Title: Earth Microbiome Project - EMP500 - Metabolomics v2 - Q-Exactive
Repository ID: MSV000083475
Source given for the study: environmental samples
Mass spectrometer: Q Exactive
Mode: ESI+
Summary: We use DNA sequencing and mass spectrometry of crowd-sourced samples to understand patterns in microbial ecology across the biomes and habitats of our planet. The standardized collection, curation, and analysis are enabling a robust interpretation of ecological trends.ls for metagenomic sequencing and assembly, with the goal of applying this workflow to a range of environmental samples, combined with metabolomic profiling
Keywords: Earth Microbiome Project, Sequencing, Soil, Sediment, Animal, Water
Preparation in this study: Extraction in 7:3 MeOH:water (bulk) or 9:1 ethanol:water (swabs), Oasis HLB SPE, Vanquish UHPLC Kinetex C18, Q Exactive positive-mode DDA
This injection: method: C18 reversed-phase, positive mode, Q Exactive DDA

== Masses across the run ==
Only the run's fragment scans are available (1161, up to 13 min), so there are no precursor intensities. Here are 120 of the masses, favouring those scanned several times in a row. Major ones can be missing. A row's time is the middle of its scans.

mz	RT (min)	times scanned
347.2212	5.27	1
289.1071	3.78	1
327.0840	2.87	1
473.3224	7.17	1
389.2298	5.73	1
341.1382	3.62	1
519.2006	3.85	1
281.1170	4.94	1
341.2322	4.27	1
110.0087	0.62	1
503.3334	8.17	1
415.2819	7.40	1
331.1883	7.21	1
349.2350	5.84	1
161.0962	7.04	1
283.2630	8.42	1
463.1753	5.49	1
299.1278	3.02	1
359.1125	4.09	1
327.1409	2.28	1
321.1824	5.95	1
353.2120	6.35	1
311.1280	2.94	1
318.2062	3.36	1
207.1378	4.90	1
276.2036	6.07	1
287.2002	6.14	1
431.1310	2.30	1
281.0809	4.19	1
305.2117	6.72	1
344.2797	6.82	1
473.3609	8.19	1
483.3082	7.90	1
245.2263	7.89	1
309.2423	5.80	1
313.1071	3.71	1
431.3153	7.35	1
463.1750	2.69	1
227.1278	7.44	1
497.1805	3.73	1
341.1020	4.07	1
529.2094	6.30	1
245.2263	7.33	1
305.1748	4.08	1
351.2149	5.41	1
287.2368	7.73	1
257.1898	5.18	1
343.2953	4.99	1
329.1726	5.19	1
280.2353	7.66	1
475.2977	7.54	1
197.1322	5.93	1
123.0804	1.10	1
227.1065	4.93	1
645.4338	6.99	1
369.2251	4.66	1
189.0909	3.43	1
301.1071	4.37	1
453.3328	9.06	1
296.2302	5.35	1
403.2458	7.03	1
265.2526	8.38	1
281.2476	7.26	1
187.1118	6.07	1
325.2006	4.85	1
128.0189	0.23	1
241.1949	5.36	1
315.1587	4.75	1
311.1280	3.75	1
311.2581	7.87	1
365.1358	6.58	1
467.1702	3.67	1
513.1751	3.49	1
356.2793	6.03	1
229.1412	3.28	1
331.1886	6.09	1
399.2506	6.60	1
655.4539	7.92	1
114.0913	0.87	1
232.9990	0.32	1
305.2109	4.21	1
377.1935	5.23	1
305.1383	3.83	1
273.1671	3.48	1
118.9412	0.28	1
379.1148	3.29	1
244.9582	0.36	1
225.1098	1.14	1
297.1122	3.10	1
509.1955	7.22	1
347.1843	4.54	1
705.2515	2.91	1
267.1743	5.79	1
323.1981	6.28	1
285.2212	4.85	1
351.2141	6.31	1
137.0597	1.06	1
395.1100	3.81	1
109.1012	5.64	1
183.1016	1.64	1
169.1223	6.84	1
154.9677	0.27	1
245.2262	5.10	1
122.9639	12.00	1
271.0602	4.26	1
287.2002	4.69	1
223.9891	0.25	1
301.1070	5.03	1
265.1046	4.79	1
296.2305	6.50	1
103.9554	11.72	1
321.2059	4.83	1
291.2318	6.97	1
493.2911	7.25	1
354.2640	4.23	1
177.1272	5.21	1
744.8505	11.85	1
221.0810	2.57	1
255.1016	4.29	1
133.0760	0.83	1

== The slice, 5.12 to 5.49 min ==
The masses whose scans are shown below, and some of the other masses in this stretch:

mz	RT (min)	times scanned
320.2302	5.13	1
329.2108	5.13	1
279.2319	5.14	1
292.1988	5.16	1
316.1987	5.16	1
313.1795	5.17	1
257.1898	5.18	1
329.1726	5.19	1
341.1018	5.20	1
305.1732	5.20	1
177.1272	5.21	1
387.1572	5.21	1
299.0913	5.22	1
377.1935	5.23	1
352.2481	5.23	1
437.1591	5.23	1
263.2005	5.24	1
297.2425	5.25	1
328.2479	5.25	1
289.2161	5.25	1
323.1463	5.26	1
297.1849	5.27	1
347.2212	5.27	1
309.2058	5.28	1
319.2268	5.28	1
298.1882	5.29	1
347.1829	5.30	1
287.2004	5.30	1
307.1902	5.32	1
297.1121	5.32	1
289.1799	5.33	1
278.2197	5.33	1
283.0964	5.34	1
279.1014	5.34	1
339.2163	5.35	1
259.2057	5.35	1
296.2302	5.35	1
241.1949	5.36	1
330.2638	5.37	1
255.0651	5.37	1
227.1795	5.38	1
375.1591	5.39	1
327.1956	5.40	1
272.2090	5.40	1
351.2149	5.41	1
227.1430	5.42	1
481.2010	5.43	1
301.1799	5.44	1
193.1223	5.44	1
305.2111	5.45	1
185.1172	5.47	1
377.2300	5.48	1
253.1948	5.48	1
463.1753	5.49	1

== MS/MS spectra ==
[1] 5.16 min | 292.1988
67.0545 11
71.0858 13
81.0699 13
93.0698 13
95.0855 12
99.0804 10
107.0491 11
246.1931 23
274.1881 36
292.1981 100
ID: The ion is C18H27O3+. The selected precursor is its M+1 isotope peak.

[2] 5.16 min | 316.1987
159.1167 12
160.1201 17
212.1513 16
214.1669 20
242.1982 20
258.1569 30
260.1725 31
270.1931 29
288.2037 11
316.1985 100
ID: The ion is C20H27O3+. The selected precursor is its M+1 isotope peak.

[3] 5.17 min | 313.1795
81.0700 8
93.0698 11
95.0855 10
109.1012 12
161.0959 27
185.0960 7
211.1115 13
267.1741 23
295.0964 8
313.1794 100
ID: The ion is C20H25O3+.
Annotated peaks:
  81.0700 C6H9+
  93.0698 C7H9+
  95.0855 C7H11+
  109.1012 C8H13+
  161.0959 C11H13O+
  185.0960 C13H13O+
  211.1115 C15H15O+
  267.1741 C19H23O+ loss of CH2O2
  313.1794 C20H25O3+ precursor

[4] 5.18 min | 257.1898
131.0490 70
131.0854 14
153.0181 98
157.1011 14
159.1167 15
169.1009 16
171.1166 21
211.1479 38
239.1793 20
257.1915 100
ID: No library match. No confident formula. Precursor loses H2O to 239.1793, C2H6O to 211.1479. Low-mass fragments fit 171.1166 C13H15+, 169.1009 C13H13+, 159.1167 C12H15+, 157.1011 C12H13+, 131.0854 C10H11+.

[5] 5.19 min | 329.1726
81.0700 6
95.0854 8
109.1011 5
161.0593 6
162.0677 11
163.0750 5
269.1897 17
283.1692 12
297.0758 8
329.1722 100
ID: The ion is C18H26NaO4+. This ion alone may not settle the call.
Annotated peaks:
  81.0700 C6H9+
  95.0854 C7H11+
  109.1011 C8H13+
  161.0593 C10H9O2+
  162.0677 C10H10O2+•
  163.0750 C10H11O2+
  329.1722 C18H26NaO4+ precursor

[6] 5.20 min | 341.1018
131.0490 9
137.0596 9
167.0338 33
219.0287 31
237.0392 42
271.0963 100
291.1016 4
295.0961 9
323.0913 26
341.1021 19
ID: The ion is C19H17O6+.
Annotated peaks:
  131.0490 C9H7O+
  137.0596 C8H9O2+
  167.0338 C8H7O4+
  219.0287 C11H7O5+
  237.0392 C11H9O6+
  271.0963 C16H15O4+ loss of C3H2O2
  295.0961 C18H15O4+ loss of CH2O2
  323.0913 C19H15O5+ loss of H2O
  341.1021 C19H17O6+ precursor

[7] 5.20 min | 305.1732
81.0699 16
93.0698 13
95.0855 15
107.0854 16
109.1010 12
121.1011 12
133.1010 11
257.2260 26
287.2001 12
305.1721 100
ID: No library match. No confident formula. Low-mass fragments fit 133.1010 C10H13+, 109.1010 C8H13+, 107.0854 C8H11+, 95.0855 C7H11+, 93.0698 C7H9+, 81.0699 C6H9+.

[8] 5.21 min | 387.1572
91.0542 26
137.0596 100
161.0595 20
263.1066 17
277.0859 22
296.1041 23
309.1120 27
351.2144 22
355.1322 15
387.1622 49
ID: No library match. No confident formula. Low-mass fragments fit 137.0596 C8H9O2+, 91.0542 C7H7+. Possible markers: 91.0542 (benzyl or tropylium).

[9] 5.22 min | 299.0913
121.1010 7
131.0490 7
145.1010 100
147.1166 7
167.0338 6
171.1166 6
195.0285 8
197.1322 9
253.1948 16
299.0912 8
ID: Tentative composition C17H15O5+.

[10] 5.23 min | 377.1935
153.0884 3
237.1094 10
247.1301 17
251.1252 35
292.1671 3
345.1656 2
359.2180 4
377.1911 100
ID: Tentative composition C19H30NaO6+.
Structure candidates for C19H30O6 [M+Na]+, most likely first:
  CCCC(=O)OC1OC2OC3(C)CCC4C(C)CCC(C1C)C24OO3 (0.15)
  not listed (0.85)
Annotated peaks:
  153.0884 C7H14NaO2+
  237.1094 C11H18NaO4+
  247.1301 C13H20NaO3+
  251.1252 C12H20NaO4+
  377.1911 C19H30NaO6+ precursor

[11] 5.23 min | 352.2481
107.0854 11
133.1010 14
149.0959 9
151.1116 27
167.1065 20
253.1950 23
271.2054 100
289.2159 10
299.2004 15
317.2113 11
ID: Ion C20H34NO4+, likely [M+NH4]+ of C20H30O4; structure open.
Annotated peaks:
  107.0854 C8H11+
  133.1010 C10H13+
  149.0959 C10H13O+
  151.1116 C10H15O+
  167.1065 C10H15O2+
  253.1950 C19H25+
  271.2054 C19H27O+
  289.2159 C19H29O2+ loss of CH5NO2
  299.2004 C20H27O2+ loss of 2 H2O + NH3
  317.2113 C20H29O3+ loss of H2O + NH3

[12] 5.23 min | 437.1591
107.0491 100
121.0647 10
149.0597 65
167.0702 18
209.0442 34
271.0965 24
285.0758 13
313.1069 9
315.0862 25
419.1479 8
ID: Ion C25H25O7+, likely [M+H]+ of C25H24O7; structure open.
Annotated peaks:
  107.0491 C7H7O+
  121.0647 C8H9O+
  149.0597 C9H9O2+
  167.0702 C9H11O3+
  209.0442 C10H9O5+
  271.0965 C16H15O4+
  285.0758 C16H13O5+
  313.1069 C18H17O5+
  315.0862 C17H15O6+
  419.1479 C25H23O6+ loss of H2O

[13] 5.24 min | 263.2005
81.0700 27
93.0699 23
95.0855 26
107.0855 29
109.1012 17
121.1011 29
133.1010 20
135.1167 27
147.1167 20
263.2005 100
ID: A weak lead: FA 17:3;O, C17H28O3, [M+H-H2O]+.
Annotated peaks:
  81.0700 C6H9+
  93.0699 C7H9+
  95.0855 C7H11+
  107.0855 C8H11+
  109.1012 C8H13+
  133.1010 C10H13+
  135.1167 C10H15+
  147.1167 C11H15+
  263.2005 C17H27O2+ precursor

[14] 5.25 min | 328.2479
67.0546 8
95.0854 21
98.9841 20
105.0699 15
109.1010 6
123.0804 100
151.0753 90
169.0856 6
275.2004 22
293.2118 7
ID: Ion C18H34NO4+, likely [M+NH4]+ of C18H30O4; structure open.
Annotated peaks:
  67.0546 C5H7+
  95.0854 C7H11+
  105.0699 C8H9+
  109.1010 C8H13+
  123.0804 C8H11O+
  151.0753 C9H11O2+
  169.0856 C9H13O3+
  275.2004 C18H27O2+ loss of 2 H2O + NH3
  293.2118 C18H29O3+ loss of H2O + NH3

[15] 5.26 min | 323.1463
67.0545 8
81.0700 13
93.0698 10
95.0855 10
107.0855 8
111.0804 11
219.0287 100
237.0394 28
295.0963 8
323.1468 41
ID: Tentative composition C15H24NaO6+. A better scan would help confirm this.

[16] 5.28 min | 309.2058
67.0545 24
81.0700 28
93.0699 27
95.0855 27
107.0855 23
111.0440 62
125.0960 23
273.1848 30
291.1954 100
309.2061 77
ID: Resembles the [M+H-H2O]+ spectrum of FA 18:3;O2 (m/z 293.2111); the precursor differs by +O. Ion formula C18H29O4+. The scaffold is a hypothesis.
Annotated peaks:
  67.0545 C5H7+
  81.0700 C6H9+
  93.0699 C7H9+
  95.0855 C7H11+
  107.0855 C8H11+
  111.0440 C6H7O2+
  125.0960 C8H13O+
  291.1954 C18H27O3+ loss of H2O
  309.2061 C18H29O4+ precursor

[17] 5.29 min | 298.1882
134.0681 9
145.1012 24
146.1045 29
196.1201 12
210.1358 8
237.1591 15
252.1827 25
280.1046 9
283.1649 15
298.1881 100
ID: Tentative composition C20H25O2+. The selected precursor is its M+1 isotope peak.

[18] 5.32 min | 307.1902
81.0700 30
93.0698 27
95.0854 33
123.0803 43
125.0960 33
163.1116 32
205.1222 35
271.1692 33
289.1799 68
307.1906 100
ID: A weak lead: FA 18:5;O2, C18H26O4, [M+H]+.
Annotated peaks:
  81.0700 C6H9+
  93.0698 C7H9+
  95.0854 C7H11+
  123.0803 C8H11O+
  125.0960 C8H13O+
  163.1116 C11H15O+
  205.1222 C13H17O2+
  271.1692 C18H23O2+ loss of 2 H2O
  289.1799 C18H25O3+ loss of H2O
  307.1906 C18H27O4+ precursor

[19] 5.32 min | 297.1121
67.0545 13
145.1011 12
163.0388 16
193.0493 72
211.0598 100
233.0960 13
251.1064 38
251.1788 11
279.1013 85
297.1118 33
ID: Ion C18H17O4+, likely [M+H]+ of C18H16O4; structure open.
Annotated peaks:
  67.0545 C5H7+
  145.1011 C11H13+
  163.0388 C9H7O3+
  193.0493 C10H9O4+
  233.0960 C17H13O+ loss of CH2O2 + H2O
  251.1064 C17H15O2+ loss of CH2O2
  279.1013 C18H15O3+ loss of H2O
  297.1118 C18H17O4+ precursor

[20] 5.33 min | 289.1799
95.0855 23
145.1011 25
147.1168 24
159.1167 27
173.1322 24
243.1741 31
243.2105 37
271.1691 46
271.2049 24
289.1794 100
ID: The ion is C18H25O3+.
Annotated peaks:
  95.0855 C7H11+
  145.1011 C11H13+
  147.1168 C11H15+
  159.1167 C12H15+
  173.1322 C13H17+
  243.1741 C17H23O+ loss of CH2O2
  271.1691 C18H23O2+ loss of H2O
  289.1794 C18H25O3+ precursor

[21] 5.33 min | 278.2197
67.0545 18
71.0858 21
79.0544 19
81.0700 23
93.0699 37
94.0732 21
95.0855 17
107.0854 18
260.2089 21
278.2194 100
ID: The ion is C18H29O2+. Likely class: Fatty Acyls. The selected precursor is its M+1 isotope peak.

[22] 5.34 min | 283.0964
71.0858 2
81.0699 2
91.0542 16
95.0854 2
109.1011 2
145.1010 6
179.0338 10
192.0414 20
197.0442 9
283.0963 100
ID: The ion is C17H15O4+.
Annotated peaks:
  81.0699 C6H9+
  91.0542 C7H7+
  179.0338 C9H7O4+
  192.0414 C10H8O4+•
  283.0963 C17H15O4+ precursor

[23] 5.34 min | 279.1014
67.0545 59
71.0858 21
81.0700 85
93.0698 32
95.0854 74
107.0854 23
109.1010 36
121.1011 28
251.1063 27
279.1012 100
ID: Appears at about the same time as scan 19, and the two masses fit one molecule, C18H16O4, as [M+H]+ there and [M+H-H2O]+ here. That would make the ion C18H15O3+.

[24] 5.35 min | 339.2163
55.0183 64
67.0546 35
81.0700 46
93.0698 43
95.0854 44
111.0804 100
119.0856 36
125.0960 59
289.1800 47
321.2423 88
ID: The ion is C19H31O5+.
Annotated peaks:
  55.0183 C3H3O+
  67.0546 C5H7+
  81.0700 C6H9+
  93.0698 C7H9+
  95.0854 C7H11+
  111.0804 C7H11O+
  119.0856 C9H11+
  125.0960 C8H13O+
  289.1800 C18H25O3+

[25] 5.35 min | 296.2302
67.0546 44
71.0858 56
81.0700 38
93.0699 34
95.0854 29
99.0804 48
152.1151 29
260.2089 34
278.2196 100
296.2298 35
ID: The ion is C18H31O3+. Likely class: Fatty Acyls. The selected precursor is its M+1 isotope peak.

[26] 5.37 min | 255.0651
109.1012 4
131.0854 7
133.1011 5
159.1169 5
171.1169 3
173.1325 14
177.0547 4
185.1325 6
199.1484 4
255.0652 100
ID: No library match. No confident formula.

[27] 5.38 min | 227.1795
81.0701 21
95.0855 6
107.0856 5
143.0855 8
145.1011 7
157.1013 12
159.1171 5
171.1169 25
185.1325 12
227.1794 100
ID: The ion is C17H23+.
Annotated peaks:
  81.0701 C6H9+
  95.0855 C7H11+
  107.0856 C8H11+
  143.0855 C11H11+ loss of C6H12
  145.1011 C11H13+ loss of C6H10
  157.1013 C12H13+ loss of C5H10
  159.1171 C12H15+ loss of C5H8
  171.1169 C13H15+ loss of C4H8
  185.1325 C14H17+ loss of C3H6
  227.1794 C17H23+ precursor

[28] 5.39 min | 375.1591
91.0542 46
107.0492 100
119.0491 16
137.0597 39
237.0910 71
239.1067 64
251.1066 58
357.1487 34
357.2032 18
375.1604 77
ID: The ion is C24H23O4+.
Annotated peaks:
  91.0542 C7H7+
  107.0492 C7H7O+
  119.0491 C8H7O+
  137.0597 C8H9O2+
  237.0910 C16H13O2+
  239.1067 C16H15O2+
  251.1066 C17H15O2+
  357.1487 C24H21O3+ loss of H2O
  375.1604 C24H23O4+ precursor

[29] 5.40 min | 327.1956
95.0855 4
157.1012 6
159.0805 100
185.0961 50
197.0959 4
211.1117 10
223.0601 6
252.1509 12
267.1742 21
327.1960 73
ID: The ion is C21H27O3+.
Annotated peaks:
  95.0855 C7H11+
  157.1012 C12H13+
  159.0805 C11H11O+
  185.0961 C13H13O+
  197.0959 C14H13O+
  211.1117 C15H15O+
  252.1509 C18H20O+•
  267.1742 C19H23O+ loss of C2H4O2
  327.1960 C21H27O3+ precursor

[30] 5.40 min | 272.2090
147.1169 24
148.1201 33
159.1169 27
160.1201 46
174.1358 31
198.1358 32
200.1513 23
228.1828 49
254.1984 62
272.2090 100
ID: The ion is C19H27O+. The selected precursor is its M+1 isotope peak.

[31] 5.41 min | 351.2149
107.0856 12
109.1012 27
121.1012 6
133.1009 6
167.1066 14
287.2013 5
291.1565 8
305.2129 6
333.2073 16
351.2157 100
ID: Ion C20H31O5+, likely [M+H]+ of C20H30O5; structure open.
Annotated peaks:
  107.0856 C8H11+
  109.1012 C8H13+
  133.1009 C10H13+
  167.1066 C10H15O2+
  287.2013 C19H27O2+ loss of CH2O2 + H2O
  351.2157 C20H31O5+ precursor

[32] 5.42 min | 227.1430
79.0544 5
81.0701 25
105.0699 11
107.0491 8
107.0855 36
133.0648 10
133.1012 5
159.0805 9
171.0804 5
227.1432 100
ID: The ion is C16H19O+.
Annotated peaks:
  79.0544 C6H7+
  81.0701 C6H9+
  105.0699 C8H9+
  107.0491 C7H7O+
  107.0855 C8H11+
  133.0648 C9H9O+ loss of C7H10
  133.1012 C10H13+ loss of C6H6O
  159.0805 C11H11O+ loss of C5H8
  171.0804 C12H11O+ loss of C4H8
  227.1432 C16H19O+ precursor

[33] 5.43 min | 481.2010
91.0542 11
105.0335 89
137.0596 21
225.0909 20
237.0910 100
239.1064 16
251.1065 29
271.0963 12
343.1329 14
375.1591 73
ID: The ion is C31H29O5+.
Annotated peaks:
  91.0542 C7H7+
  105.0335 C7H5O+
  137.0596 C8H9O2+
  225.0909 C15H13O2+
  237.0910 C16H13O2+
  239.1064 C16H15O2+
  251.1065 C17H15O2+
  271.0963 C16H15O4+
  343.1329 C23H19O3+
  375.1591 C24H23O4+

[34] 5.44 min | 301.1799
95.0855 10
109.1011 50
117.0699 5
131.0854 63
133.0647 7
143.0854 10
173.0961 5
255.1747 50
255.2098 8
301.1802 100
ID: The ion is C19H25O3+. Likely class: Prenol lipids.
Annotated peaks:
  95.0855 C7H11+
  109.1011 C8H13+
  117.0699 C9H9+
  131.0854 C10H11+
  133.0647 C9H9O+
  143.0854 C11H11+
  173.0961 C12H13O+
  255.1747 C18H23O+ loss of CH2O2
  301.1802 C19H25O3+ precursor

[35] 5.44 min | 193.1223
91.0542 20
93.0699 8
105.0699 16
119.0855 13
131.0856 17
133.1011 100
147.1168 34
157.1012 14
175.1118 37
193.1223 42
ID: [M+H-H2O]+ of C12H18O3; probably Jasmonic acid, CCC=CCC1C(=O)CCC1CC(=O)O or a near isomer.
Structure candidates for C12H18O3 [M+H-H2O]+, most likely first:
  Jasmonic acid, CCC=CCC1C(=O)CCC1CC(=O)O (0.23)
  not listed (0.77)
Annotated peaks:
  91.0542 C7H7+
  93.0699 C7H9+
  105.0699 C8H9+ loss of C4H8O2
  119.0855 C9H11+ loss of C3H6O2
  131.0856 C10H11+ loss of C2H6O2
  133.1011 C10H13+ loss of C2H4O2
  147.1168 C11H15+ loss of CH2O2
  157.1012 C12H13+ loss of 2 H2O
  175.1118 C12H15O+ loss of H2O
  193.1223 C12H17O2+ precursor

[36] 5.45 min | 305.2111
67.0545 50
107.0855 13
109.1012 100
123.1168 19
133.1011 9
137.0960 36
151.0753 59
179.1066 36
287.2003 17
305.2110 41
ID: The ion is C19H29O3+.
Annotated peaks:
  67.0545 C5H7+
  107.0855 C8H11+
  109.1012 C8H13+
  123.1168 C9H15+
  133.1011 C10H13+
  137.0960 C9H13O+
  151.0753 C9H11O2+
  179.1066 C11H15O2+
  287.2003 C19H27O2+ loss of H2O
  305.2110 C19H29O3+ precursor

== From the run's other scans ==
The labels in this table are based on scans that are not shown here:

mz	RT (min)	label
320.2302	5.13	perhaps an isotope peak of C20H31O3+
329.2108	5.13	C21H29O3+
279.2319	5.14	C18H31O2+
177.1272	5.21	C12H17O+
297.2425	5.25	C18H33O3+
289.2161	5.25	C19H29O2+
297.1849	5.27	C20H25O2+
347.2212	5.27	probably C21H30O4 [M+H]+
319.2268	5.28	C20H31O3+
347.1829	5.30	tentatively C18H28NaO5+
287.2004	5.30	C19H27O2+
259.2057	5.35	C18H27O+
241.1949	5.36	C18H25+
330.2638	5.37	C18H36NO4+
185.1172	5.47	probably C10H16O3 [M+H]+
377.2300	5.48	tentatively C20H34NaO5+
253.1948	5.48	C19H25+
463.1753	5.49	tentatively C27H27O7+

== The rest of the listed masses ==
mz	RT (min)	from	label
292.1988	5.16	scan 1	perhaps an isotope peak of C18H27O3+
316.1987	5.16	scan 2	perhaps an isotope peak of C20H27O3+
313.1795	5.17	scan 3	C20H25O3+
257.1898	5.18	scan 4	not assigned
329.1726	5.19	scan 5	probably C18H26NaO4+
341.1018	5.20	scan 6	C19H17O6+
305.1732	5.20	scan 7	not assigned
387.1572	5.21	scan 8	not assigned
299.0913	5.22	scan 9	tentatively C17H15O5+
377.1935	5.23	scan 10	tentatively C19H30NaO6+
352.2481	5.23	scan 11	probably C20H30O4 [M+NH4]+
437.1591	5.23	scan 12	probably C25H24O7 [M+H]+
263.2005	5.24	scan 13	tentatively FA 17:3;O, C17H28O3 [M+H-H2O]+
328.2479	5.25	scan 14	probably C18H30O4 [M+NH4]+
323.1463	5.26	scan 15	tentatively C15H24NaO6+
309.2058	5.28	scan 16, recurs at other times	C18H29O4+ (perhaps background, or a peak's tail)
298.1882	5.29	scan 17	perhaps an isotope peak of C20H25O2+
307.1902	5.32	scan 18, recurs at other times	tentatively FA 18:5;O2, C18H26O4 [M+H]+ (perhaps background, or a peak's tail)
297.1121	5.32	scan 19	probably C18H16O4 [M+H]+
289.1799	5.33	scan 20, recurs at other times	C18H25O3+ (perhaps background, or a peak's tail)
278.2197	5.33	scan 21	perhaps an isotope peak of C18H29O2+
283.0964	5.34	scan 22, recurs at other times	C17H15O4+ (perhaps background, or a peak's tail)
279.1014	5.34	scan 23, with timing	probably [M+H-H2O]+ of the molecule that gives 297.1121 (C18H16O4)
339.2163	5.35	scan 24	C19H31O5+
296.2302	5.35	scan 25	perhaps an isotope peak of C18H31O3+
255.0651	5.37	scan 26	not assigned
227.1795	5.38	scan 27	C17H23+
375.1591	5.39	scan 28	C24H23O4+
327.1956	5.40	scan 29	C21H27O3+
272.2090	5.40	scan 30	perhaps an isotope peak of C19H27O+
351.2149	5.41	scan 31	probably C20H30O5 [M+H]+
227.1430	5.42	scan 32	C16H19O+
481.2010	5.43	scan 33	C31H29O5+
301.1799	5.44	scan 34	C19H25O3+
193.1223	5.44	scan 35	likely Jasmonic acid or an isomer, C12H18O3 [M+H-H2O]+
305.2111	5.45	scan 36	C19H29O3+

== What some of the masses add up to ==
- At 5.32 min, 2 masses probably come from one molecule, C18H16O4: 297.1121 [M+H]+ and 279.1014 [M+H-H2O]+.